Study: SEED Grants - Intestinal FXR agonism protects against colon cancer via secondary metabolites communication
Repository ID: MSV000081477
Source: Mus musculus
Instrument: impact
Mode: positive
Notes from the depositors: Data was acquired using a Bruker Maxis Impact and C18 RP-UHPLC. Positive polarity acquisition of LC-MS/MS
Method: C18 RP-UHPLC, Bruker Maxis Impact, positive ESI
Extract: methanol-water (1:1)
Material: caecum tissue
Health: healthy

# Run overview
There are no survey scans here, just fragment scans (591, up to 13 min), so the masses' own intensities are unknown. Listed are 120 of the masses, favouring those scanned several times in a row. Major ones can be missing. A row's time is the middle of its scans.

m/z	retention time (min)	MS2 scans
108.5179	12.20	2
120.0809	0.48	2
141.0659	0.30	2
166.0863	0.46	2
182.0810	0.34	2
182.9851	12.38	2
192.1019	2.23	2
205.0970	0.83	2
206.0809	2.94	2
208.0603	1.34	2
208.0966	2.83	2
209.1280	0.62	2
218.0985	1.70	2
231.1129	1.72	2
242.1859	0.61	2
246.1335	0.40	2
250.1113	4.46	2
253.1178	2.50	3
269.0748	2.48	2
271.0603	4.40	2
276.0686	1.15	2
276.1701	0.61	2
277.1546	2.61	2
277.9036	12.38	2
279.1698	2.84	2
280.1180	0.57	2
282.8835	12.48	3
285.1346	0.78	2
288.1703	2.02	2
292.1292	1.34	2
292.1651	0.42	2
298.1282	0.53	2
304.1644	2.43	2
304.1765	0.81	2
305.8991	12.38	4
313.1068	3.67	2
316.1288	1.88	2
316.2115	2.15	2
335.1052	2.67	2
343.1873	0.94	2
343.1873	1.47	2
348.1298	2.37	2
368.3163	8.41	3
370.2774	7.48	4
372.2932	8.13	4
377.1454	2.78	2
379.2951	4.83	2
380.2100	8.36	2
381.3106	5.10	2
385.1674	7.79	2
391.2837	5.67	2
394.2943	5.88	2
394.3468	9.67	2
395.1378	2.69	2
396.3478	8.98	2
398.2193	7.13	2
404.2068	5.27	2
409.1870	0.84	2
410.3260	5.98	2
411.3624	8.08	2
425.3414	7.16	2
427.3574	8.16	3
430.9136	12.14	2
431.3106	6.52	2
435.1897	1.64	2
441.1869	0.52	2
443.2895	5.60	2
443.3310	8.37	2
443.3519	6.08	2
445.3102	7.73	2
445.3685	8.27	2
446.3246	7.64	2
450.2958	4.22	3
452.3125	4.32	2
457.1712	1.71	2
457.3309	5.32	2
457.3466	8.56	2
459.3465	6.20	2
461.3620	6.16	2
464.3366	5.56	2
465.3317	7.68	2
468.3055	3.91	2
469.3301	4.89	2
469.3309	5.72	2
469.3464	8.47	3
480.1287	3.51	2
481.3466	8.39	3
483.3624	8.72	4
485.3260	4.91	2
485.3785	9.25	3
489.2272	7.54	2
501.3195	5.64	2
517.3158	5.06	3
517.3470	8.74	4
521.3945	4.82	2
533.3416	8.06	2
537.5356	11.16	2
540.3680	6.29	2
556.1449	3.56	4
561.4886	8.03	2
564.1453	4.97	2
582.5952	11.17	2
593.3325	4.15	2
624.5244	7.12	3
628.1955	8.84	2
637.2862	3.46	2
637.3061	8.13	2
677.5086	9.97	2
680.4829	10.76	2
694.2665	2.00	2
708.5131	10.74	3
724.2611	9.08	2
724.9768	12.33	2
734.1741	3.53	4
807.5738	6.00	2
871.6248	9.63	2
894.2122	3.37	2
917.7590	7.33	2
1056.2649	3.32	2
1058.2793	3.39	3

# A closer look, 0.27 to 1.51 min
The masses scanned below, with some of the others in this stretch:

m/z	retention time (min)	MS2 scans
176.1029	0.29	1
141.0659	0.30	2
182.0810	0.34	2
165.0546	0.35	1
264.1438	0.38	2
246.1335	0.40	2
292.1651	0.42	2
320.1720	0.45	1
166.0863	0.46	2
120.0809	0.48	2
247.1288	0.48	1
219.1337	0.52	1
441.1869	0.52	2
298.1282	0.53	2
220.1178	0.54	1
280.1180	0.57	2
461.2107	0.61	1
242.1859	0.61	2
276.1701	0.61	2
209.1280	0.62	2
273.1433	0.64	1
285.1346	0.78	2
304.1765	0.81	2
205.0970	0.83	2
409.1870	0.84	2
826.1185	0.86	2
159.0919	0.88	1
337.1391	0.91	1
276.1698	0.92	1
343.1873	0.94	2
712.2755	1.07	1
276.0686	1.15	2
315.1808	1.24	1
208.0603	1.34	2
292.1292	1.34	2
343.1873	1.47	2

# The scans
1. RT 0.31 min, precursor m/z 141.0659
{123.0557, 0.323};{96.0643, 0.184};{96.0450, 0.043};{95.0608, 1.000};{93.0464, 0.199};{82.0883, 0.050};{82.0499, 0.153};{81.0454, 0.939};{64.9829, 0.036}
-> [M+H]+ of C6H8N2O2; best candidate, uncertain: imidazole propionate, O=C(O)CCc1c[nH]cn1.
Annotated peaks:
m/z 81.0454 C4H5N2+ (loss of C2H4O2)
m/z 95.0608 C5H7N2+ (loss of CH2O2)
m/z 96.0450 C5H6NO+ (loss of CH3NO)
m/z 123.0557 C6H7N2O+ (loss of H2O)
Structure candidates for C6H8N2O2 [M+H]+, most likely first:
imidazole propionate, O=C(O)CCc1c[nH]cn1 (70%)
none of these (30%)

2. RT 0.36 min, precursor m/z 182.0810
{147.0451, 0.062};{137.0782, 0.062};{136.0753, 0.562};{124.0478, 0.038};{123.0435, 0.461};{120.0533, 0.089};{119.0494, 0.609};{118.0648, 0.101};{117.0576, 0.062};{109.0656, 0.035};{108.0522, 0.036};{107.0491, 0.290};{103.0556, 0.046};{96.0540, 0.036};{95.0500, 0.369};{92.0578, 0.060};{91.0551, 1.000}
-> [M+H]+, C9H11NO3, NC(Cc1ccc(O)cc1)C(=O)O, Tyrosine [level 2].
Annotated peaks:
m/z 91.0551 C7H7+ benzyl/tropylium
m/z 95.0500 C6H7O+ (loss of C3H5NO2)
m/z 107.0491 C7H7O+ hydroxybenzyl
m/z 119.0494 C8H7O+ (loss of CH5NO2)
m/z 123.0435 C7H7O2+ (loss of C2H5NO)
m/z 136.0753 C8H10NO+ tyrosine immonium

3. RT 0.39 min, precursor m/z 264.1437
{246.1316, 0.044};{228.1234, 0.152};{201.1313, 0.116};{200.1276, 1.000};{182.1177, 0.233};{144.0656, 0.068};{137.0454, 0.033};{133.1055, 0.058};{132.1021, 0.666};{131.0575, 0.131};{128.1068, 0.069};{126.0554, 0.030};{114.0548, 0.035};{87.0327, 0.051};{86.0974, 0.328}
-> Likely formula C11H21NO6 ([M+H]+, ion C11H22NO6+). Class: Carboxylic acids and derivatives.
Annotated peaks:
m/z 86.0974 C5H12N+
m/z 128.1068 C7H14NO+
m/z 132.1021 C6H14NO2+
m/z 144.0656 C6H10NO3+
m/z 182.1177 C10H16NO2+
m/z 200.1276 C10H18NO3+ (loss of CH2O2 + H2O)
m/z 228.1234 C11H18NO4+ (loss of 2 H2O)
Structure candidates for C11H21NO6 [M+H]+, most likely first:
CC(C)CC(NCC(=O)C(O)C(O)CO)C(=O)O (19%)
CC(C)CC(NCC1(O)OCC(O)C1O)C(=O)O (in silico) (16%)
none of these (65%)

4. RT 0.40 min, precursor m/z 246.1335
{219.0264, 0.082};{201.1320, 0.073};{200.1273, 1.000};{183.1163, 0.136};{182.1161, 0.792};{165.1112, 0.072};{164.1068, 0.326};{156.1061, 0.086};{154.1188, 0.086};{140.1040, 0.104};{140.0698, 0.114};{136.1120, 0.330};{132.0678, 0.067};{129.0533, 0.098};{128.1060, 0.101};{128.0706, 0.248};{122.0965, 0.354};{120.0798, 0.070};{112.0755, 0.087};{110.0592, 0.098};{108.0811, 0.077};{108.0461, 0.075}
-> Tentatively CC(C)CC(C(=O)O)N1CC(O)CC1C(=O)O or a related isomer (C11H19NO5, [M+H]+). Class: Carboxylic acids and derivatives.
Annotated peaks:
m/z 108.0811 C7H10N+
m/z 110.0592 C6H8NO+
m/z 112.0755 C6H10NO+
m/z 120.0798 C8H10N+
m/z 122.0965 C8H12N+
m/z 128.0706 C6H10NO2+
m/z 128.1060 C7H14NO+
m/z 136.1120 C9H14N+
m/z 140.0698 C7H10NO2+
m/z 164.1068 C10H14NO+
m/z 200.1273 C10H18NO3+ (loss of CH2O2)
Structure candidates for C11H19NO5 [M+H]+, most likely first:
CC(C)CC(C(=O)O)N1CC(O)CC1C(=O)O (42%)
CC(=O)C(CCC(=O)O)NC(C(=O)O)C(C)C (in silico) (3%)
none of these (55%)

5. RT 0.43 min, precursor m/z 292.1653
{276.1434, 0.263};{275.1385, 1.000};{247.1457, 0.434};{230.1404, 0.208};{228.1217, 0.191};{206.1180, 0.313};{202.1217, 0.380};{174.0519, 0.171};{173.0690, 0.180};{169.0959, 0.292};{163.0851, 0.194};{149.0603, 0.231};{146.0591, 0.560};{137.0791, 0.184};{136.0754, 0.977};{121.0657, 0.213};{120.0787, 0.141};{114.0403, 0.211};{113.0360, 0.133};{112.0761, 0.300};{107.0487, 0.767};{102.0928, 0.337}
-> Likely formula C15H21N3O3 ([M+H]+, ion C15H22N3O3+).
Annotated peaks:
m/z 107.0487 C7H7O+
m/z 112.0761 C6H10NO+
m/z 121.0657 C8H9O+
m/z 136.0754 C8H10NO+
m/z 146.0591 C9H8NO+
m/z 149.0603 C9H9O2+
m/z 202.1217 C13H16NO+ (loss of C2H6N2O2)
m/z 206.1180 C12H16NO2+ (loss of C3H6N2O)
m/z 230.1404 C14H18N2O+•
m/z 275.1385 C15H19N2O3+ (loss of NH3)
Structure candidates for C15H21N3O3 [M+H]+, most likely first:
NCCCCC1NC(=O)C(Cc2ccc(O)cc2)NC1=O (in silico) (17%)
none of these (83%)

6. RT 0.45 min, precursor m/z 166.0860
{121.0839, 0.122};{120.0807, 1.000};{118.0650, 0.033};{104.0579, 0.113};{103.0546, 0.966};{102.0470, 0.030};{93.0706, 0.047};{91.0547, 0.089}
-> Ion formula C9H12NO2+; adduct and structure open.
Annotated peaks:
m/z 91.0547 C7H7+ (loss of C2H5NO2)
m/z 93.0706 C7H9+ (loss of C2H3NO2)
m/z 103.0546 C8H7+ (loss of CH5NO2)
m/z 120.0807 C8H10N+ (loss of CH2O2)

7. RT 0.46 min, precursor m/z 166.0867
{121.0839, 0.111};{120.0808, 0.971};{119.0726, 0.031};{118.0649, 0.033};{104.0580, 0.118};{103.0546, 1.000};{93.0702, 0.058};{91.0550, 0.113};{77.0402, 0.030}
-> [M+H]+ of C9H11NO2; best candidate, uncertain: Phenylalanine, NC(Cc1ccccc1)C(=O)O.
Annotated peaks:
m/z 91.0550 C7H7+ (loss of C2H5NO2)
m/z 93.0702 C7H9+ (loss of C2H3NO2)
m/z 103.0546 C8H7+ (loss of CH5NO2)
m/z 120.0808 C8H10N+ (loss of CH2O2)
Structure candidates for C9H11NO2 [M+H]+, most likely first:
Phenylalanine, NC(Cc1ccccc1)C(=O)O (67%)
none of these (33%)

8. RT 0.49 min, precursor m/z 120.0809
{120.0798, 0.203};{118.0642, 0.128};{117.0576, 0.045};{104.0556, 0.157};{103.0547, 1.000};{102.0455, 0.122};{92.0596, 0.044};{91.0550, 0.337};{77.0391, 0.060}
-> Ion formula C8H10N+; adduct and structure open. A better scan would help confirm this.
Annotated peaks:
m/z 77.0391 C6H5+ (loss of C2H5N)
m/z 91.0550 C7H7+ (loss of CH3N)
m/z 102.0455 C8H6+•
m/z 103.0547 C8H7+ (loss of NH3)
m/z 120.0798 precursor

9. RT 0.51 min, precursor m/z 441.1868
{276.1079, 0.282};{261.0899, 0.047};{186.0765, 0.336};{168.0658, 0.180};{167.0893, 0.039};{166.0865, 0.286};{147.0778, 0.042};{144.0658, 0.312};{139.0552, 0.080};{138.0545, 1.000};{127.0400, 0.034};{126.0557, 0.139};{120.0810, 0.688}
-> Likely formula C20H28N2O9 ([M+H]+, ion C20H29N2O9+).
Annotated peaks:
m/z 120.0810 C8H10N+
m/z 126.0557 C6H8NO2+
m/z 138.0545 C7H8NO2+
m/z 144.0658 C6H10NO3+
m/z 166.0865 C9H12NO2+
m/z 168.0658 C8H10NO3+
m/z 186.0765 C8H12NO4+
m/z 261.0899 C18H13O2+
m/z 276.1079 C11H18NO7+

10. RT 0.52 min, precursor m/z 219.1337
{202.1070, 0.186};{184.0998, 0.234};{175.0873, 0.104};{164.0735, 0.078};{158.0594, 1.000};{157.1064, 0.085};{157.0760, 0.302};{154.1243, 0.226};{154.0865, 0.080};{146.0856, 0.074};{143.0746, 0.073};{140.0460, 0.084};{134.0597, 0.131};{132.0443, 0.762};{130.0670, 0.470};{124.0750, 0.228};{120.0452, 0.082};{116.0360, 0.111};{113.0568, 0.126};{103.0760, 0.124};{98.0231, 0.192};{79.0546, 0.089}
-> Best ion formula, uncertain: C9H19N2O4+. A better scan would help confirm this. Some main peaks are unassigned, so the spectrum may be mixed.

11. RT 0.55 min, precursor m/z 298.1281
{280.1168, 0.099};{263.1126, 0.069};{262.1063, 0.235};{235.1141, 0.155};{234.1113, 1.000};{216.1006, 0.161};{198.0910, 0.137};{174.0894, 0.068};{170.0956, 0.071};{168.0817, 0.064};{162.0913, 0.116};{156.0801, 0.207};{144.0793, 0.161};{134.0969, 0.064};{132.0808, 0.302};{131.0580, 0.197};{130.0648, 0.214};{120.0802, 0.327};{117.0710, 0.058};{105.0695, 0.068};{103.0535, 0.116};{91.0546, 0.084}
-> Likely formula C14H19NO6 ([M+H]+, ion C14H20NO6+). Class: Carboxylic acids and derivatives.
Annotated peaks:
m/z 91.0546 C7H7+
m/z 103.0535 C8H7+
m/z 105.0695 C8H9+
m/z 120.0802 C8H10N+
m/z 130.0648 C9H8N+
m/z 132.0808 C9H10N+
m/z 134.0969 C9H12N+
m/z 156.0801 C11H10N+
m/z 162.0913 C10H12NO+
m/z 170.0956 C12H12N+
m/z 198.0910 C13H12NO+
m/z 234.1113 C13H16NO3+ (loss of CH2O2 + H2O)
m/z 262.1063 C14H16NO4+ (loss of 2 H2O)
m/z 280.1168 C14H18NO5+ (loss of H2O)
Structure candidates for C14H19NO6 [M+H]+, most likely first:
O=C(O)C(Cc1ccccc1)NCC1(O)OCC(O)C1O (28%)
O=CC(NC(Cc1ccccc1)C(=O)O)C(O)C(O)CO (in silico) (5%)
O=C(O)C(Cc1ccccc1)N=CC(O)C(O)C(O)CO (in silico) (3%)
none of these (64%)

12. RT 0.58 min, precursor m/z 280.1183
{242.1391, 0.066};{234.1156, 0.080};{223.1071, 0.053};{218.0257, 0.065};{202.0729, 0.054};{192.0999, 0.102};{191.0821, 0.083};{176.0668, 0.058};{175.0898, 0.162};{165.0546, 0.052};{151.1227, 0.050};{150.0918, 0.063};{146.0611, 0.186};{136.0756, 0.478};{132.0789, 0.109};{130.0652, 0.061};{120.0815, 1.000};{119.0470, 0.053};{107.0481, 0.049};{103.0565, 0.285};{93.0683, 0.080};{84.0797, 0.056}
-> Appears at about the same time as scan 11, and the two masses fit one molecule, C14H19NO6, as [M+H]+ there and [M+H-H2O]+ here. The ion is then C14H18NO5+.
Annotated peaks:
m/z 107.0481 C7H7O+
m/z 120.0815 C8H10N+
m/z 130.0652 C9H8N+
m/z 136.0756 C8H10NO+
m/z 150.0918 C9H12NO+
m/z 165.0546 C9H9O3+

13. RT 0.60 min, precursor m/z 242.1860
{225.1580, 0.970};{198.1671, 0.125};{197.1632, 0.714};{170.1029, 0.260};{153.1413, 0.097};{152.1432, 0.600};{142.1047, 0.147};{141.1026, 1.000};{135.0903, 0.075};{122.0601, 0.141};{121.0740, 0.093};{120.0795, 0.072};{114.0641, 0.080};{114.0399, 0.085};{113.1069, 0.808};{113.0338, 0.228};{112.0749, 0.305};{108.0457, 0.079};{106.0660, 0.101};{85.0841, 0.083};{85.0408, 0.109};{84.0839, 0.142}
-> Likely formula C12H23N3O2 ([M+H]+, ion C12H24N3O2+). A better scan would help confirm this.
Annotated peaks:
m/z 106.0660 C7H8N+
m/z 112.0749 C6H10NO+
m/z 113.0338 C4H5N2O2+
m/z 113.1069 C6H13N2+
m/z 122.0601 C7H8NO+
m/z 141.1026 C7H13N2O+
m/z 152.1432 C10H18N+ (loss of C2H6N2O2)
Structure candidates for C12H23N3O2 [M+H]+, most likely first:
3-(4-aminobutyl)-6-(2-methylpropyl)piperazine-2,5-dione, CC(C)CC1NC(=O)C(CCCCN)NC1=O (22%)
3-(4-aminobutyl)-6-[(2S)-butan-2-yl]piperazine-2,5-dione, CCC(C)C1NC(=O)C(CCCCN)NC1=O (in silico) (5%)
none of these (73%)

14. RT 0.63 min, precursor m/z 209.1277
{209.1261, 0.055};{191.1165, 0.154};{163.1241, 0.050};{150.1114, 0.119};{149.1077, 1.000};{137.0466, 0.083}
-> Ion formula C11H17N2O2+; adduct and structure open. A better scan would help confirm this.
Annotated peaks:
m/z 149.1077 C9H13N2+ (loss of C2H4O2)
m/z 209.1261 precursor

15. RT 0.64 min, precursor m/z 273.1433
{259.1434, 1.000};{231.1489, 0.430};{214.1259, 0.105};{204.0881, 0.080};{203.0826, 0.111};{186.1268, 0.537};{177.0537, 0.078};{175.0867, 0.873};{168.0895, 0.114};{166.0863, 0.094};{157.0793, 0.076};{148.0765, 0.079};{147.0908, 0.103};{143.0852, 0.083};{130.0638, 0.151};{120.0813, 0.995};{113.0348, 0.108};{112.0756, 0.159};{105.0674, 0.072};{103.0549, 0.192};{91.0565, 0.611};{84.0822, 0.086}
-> Small ions: 166.0863 C9H12NO2+, 143.0852 C11H11+, 113.0348 C4H5N2O2+, 112.0756 C6H10NO+.

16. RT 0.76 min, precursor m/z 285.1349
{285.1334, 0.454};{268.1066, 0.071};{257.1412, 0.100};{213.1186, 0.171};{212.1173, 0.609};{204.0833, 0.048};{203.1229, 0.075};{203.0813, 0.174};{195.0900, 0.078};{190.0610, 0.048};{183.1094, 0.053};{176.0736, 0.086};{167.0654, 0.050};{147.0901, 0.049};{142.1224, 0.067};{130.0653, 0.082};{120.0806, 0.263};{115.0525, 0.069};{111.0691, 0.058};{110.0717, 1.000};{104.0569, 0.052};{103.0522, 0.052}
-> Likely formula C15H16N4O2 ([M+H]+, ion C15H17N4O2+). A better scan would help confirm this.
Annotated peaks:
m/z 110.0717 C5H8N3+
m/z 120.0806 C8H10N+
m/z 130.0653 C9H8N+
m/z 190.0610 C9H8N3O2+ (loss of C6H9N)
m/z 203.0813 C11H11N2O2+ (loss of C4H6N2)
m/z 212.1173 C13H14N3+ (loss of C2H3NO2)
m/z 285.1334 precursor
Structure candidates for C15H16N4O2 [M+H]+, most likely first:
CYCLO(-HIS-PHE), O=C1NC(Cc2cnc[nH]2)C(=O)NC1Cc1ccccc1 (25%)
none of these (75%)

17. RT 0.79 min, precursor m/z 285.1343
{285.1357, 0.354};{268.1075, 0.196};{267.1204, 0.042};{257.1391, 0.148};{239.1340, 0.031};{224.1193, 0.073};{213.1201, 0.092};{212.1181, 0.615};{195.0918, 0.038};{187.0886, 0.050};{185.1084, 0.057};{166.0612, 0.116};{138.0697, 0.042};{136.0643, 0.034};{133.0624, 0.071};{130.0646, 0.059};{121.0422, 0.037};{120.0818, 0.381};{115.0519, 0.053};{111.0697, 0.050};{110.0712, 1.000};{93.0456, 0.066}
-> Likely formula C15H16N4O2 ([M+H]+, ion C15H17N4O2+). A better scan would help confirm this.
Annotated peaks:
m/z 93.0456 C5H5N2+
m/z 110.0712 C5H8N3+
m/z 130.0646 C9H8N+
m/z 166.0612 C7H8N3O2+
m/z 212.1181 C13H14N3+ (loss of C2H3NO2)
m/z 257.1391 C14H17N4O+ (loss of CO)
m/z 268.1075 C15H14N3O2+ (loss of NH3)
m/z 285.1357 precursor
Structure candidates for C15H16N4O2 [M+H]+, most likely first:
CYCLO(-HIS-PHE), O=C1NC(Cc2cnc[nH]2)C(=O)NC1Cc1ccccc1 (29%)
none of these (71%)

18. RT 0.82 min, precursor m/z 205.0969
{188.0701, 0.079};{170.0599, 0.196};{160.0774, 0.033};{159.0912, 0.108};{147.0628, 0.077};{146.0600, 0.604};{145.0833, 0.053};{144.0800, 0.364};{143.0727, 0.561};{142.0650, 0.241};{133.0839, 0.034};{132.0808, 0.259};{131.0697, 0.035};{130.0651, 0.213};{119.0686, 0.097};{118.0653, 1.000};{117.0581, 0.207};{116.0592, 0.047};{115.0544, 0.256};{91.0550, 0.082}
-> Tryptophan, C11H12N2O2, [M+H]+, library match (level 2). SMILES NC(Cc1c[nH]c2ccccc12)C(=O)O.
Annotated peaks:
m/z 91.0550 C7H7+
m/z 115.0544 C9H7+ (loss of C2H6N2O2)
m/z 117.0581 C8H7N+•
m/z 118.0653 C8H8N+ (loss of C3H5NO2)
m/z 130.0651 C9H8N+ indolylmethyl (quinolinium)
m/z 132.0808 C9H10N+ (loss of C2H3NO2)
m/z 142.0650 C10H8N+ (loss of CH5NO2)
m/z 143.0727 C10H9N+•
m/z 144.0800 C10H10N+ (loss of CH3NO2)
m/z 146.0600 C9H8NO+ (loss of C2H5NO)
m/z 159.0912 C10H11N2+ tryptophan immonium
m/z 170.0599 C11H8NO+ (loss of H2O + NH3)
m/z 188.0701 C11H10NO2+ (loss of NH3)

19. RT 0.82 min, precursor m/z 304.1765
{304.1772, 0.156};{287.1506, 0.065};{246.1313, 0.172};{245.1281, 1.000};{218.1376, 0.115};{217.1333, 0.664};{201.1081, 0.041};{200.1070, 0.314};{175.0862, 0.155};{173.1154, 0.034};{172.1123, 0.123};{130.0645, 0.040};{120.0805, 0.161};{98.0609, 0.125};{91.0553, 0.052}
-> [M+H]+ of C15H21N5O2; probably N=C(N)NCCCC1NC(=O)C(Cc2ccccc2)NC1=O or a near isomer. Class: Carboxylic acids and derivatives.
Annotated peaks:
m/z 98.0609 C5H8NO+
m/z 120.0805 C8H10N+
m/z 130.0645 C9H8N+
m/z 172.1123 C12H14N+
m/z 175.0862 C10H11N2O+
m/z 200.1070 C13H14NO+
m/z 217.1333 C13H17N2O+ (loss of C2H5N3O)
m/z 245.1281 C14H17N2O2+ (loss of CH5N3)
m/z 287.1506 C15H19N4O2+ (loss of NH3)
m/z 304.1772 precursor

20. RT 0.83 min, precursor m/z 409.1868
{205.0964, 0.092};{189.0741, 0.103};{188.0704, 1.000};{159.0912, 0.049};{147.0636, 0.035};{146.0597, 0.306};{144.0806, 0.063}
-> Ion formula C22H25N4O4+; adduct and structure open. Class: Indoles and derivatives.
Annotated peaks:
m/z 144.0806 C10H10N+
m/z 146.0597 C9H8NO+
m/z 159.0912 C10H11N2+
m/z 188.0704 C11H10NO2+
m/z 205.0964 C11H13N2O2+

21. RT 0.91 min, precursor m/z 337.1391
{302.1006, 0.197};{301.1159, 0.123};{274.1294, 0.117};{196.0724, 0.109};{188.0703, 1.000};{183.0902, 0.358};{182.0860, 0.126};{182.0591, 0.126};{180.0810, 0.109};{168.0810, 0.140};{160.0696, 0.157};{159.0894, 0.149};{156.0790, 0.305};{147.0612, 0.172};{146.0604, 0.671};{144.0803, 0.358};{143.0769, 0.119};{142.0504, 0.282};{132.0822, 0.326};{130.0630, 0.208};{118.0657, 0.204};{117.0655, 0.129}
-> Likely formula C16H20N2O6 ([M+H]+, ion C16H21N2O6+).
Annotated peaks:
m/z 117.0655 C4H9N2O2+
m/z 118.0657 C8H8N+
m/z 142.0504 C6H8NO3+
m/z 144.0803 C10H10N+
m/z 146.0604 C9H8NO+
m/z 168.0810 C12H10N+
m/z 180.0810 C13H10N+
m/z 182.0591 C12H8NO+
m/z 188.0703 C11H10NO2+
m/z 196.0724 C10H12O4+•
Structure candidates for C16H20N2O6 [M+H]+, most likely first:
NC(Cc1cn(C2OCC(O)C(O)C2O)c2ccccc12)C(=O)O (11%)
NC(Cc1cn(C2OC(CO)C(O)C2O)c2ccccc12)C(=O)O (in silico) (9%)
O=C(O)C1Cc2c([nH]c3ccccc23)C(C(O)C(O)C(O)CO)N1 (8%)
NC(Cc1c(C2OCC(O)C(O)C2O)[nH]c2ccccc12)C(=O)O (7%)
none of these (65%)

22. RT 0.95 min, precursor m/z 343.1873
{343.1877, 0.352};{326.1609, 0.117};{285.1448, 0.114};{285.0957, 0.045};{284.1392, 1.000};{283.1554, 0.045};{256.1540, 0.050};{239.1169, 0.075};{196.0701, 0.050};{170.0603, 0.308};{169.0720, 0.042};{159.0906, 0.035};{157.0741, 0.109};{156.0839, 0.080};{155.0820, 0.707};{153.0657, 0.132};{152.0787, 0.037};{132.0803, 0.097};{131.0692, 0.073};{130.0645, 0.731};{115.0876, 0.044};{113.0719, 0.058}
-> Tentatively NC(N)=NCCCC1NC(=O)C(Cc2c[nH]c3ccccc23)NC1=O or a related isomer (C17H22N6O2, [M+H]+). Class: Indoles and derivatives.
Annotated peaks:
m/z 130.0645 C9H8N+
m/z 132.0803 C9H10N+
m/z 153.0657 C7H9N2O2+
m/z 155.0820 C7H11N2O2+
m/z 169.0720 C6H9N4O2+
m/z 170.0603 C11H8NO+
m/z 239.1169 C15H15N2O+
m/z 283.1554 C16H19N4O+ (loss of CH4N2O)
m/z 284.1392 C16H18N3O2+ (loss of CH5N3)
m/z 326.1609 C17H20N5O2+ (loss of NH3)
m/z 343.1877 precursor

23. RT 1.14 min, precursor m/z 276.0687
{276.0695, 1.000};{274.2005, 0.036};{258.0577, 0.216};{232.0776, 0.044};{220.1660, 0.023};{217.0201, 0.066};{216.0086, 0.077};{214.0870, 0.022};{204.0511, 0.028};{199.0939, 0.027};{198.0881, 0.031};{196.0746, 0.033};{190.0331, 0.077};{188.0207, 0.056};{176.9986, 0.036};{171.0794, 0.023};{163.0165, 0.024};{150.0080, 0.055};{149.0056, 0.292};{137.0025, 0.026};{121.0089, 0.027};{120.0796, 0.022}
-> Mass differences fit H2O to 258.0577.

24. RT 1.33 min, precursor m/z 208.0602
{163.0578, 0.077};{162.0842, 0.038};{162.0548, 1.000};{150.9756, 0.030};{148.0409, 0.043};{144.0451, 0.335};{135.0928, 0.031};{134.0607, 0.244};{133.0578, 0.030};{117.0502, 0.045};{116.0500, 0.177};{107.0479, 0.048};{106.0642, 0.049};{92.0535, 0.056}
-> Ion formula C10H10NO4+; adduct and structure open. This ion alone may not settle the call.
Annotated peaks:
m/z 106.0642 C7H8N+
m/z 116.0500 C8H6N+ (loss of C2H4O4)
m/z 134.0607 C8H8NO+ (loss of C2H2O3)
m/z 144.0451 C9H6NO+ (loss of CH2O2 + H2O)
m/z 162.0548 C9H8NO2+ (loss of CH2O2)

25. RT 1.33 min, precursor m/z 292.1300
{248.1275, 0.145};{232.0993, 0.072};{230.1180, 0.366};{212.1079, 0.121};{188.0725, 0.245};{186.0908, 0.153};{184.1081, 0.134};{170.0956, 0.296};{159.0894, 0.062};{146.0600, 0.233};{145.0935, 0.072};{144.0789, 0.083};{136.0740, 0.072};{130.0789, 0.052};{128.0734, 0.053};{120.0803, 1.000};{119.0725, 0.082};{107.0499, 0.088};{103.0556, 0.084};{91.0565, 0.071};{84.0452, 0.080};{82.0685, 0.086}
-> Best ion formula, uncertain: C14H18N3O4+. A better scan would help confirm this.
Annotated peaks:
m/z 84.0452 C4H6NO+
m/z 107.0499 C7H7O+
m/z 120.0803 C8H10N+
m/z 146.0600 C9H8NO+
m/z 170.0956 C12H12N+
m/z 184.1081 C8H14N3O2+
m/z 186.0908 C12H12NO+

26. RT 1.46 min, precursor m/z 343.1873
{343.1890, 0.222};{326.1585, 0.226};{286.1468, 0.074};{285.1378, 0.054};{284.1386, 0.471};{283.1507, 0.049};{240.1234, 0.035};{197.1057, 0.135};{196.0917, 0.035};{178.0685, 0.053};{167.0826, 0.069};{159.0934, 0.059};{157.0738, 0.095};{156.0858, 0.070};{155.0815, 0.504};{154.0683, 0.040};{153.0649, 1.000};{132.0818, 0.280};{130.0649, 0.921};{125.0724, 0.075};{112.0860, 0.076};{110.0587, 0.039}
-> Best ion formula, uncertain: C17H23N6O2+. A better scan would help confirm this.
Annotated peaks:
m/z 112.0860 C5H10N3+
m/z 130.0649 C9H8N+
m/z 153.0649 C7H9N2O2+
m/z 155.0815 C7H11N2O2+
m/z 284.1386 C16H18N3O2+ (loss of CH5N3)
m/z 343.1890 precursor

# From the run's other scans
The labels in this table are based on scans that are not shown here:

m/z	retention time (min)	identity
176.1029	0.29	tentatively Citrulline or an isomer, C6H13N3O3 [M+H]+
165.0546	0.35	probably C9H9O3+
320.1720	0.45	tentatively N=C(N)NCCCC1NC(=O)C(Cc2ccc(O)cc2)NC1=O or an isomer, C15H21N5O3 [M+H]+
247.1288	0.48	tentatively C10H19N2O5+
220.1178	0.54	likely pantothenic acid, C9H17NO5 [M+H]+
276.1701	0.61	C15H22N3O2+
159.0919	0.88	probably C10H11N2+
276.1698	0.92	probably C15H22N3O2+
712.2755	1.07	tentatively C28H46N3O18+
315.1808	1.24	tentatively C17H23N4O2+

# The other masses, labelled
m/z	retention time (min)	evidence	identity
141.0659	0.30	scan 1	tentatively imidazole propionate, C6H8N2O2 [M+H]+
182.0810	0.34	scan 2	putatively Tyrosine, C9H11NO3 [M+H]+
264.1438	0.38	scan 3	probably C11H21NO6 [M+H]+
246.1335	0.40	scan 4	tentatively CC(C)CC(C(=O)O)N1CC(O)CC1C(=O)O or an isomer, C11H19NO5 [M+H]+
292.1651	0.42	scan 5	probably C15H21N3O3 [M+H]+
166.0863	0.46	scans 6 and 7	tentatively Phenylalanine, C9H11NO2 [M+H]+
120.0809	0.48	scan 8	probably C8H10N+
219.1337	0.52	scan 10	tentatively C9H19N2O4+ (the spectrum may be mixed)
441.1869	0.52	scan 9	probably C20H28N2O9 [M+H]+
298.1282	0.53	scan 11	probably C14H19NO6 [M+H]+
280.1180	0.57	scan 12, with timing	probably [M+H-H2O]+ of the molecule that gives 298.1282 (C14H19NO6)
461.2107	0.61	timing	probably [2M+Na]+ of the molecule that gives 220.1178 (likely pantothenic acid)
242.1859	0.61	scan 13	probably C12H23N3O2 [M+H]+
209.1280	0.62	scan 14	probably C11H17N2O2+
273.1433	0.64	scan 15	unknown
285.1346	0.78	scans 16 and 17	probably C15H16N4O2 [M+H]+
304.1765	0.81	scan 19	likely N=C(N)NCCCC1NC(=O)C(Cc2ccccc2)NC1=O or an isomer, C15H21N5O2 [M+H]+
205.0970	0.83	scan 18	putatively Tryptophan, C11H12N2O2 [M+H]+
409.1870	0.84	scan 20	C22H25N4O4+
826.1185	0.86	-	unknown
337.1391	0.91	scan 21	probably C16H20N2O6 [M+H]+
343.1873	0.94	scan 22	tentatively NC(N)=NCCCC1NC(=O)C(Cc2c[nH]c3ccccc23)NC1=O or an isomer, C17H22N6O2 [M+H]+
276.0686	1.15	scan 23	unknown
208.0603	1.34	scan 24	probably C10H10NO4+
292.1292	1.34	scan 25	tentatively C14H18N3O4+
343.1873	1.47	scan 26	tentatively C17H23N6O2+

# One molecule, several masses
- At 0.53 min, 2 masses probably come from one molecule, C14H19NO6: 298.1282 [M+H]+ and 280.1180 [M+H-H2O]+.
- At 0.54 min, 2 masses probably come from one molecule, likely pantothenic acid (C9H17NO5): 220.1178 [M+H]+ and 461.2107 [2M+Na]+.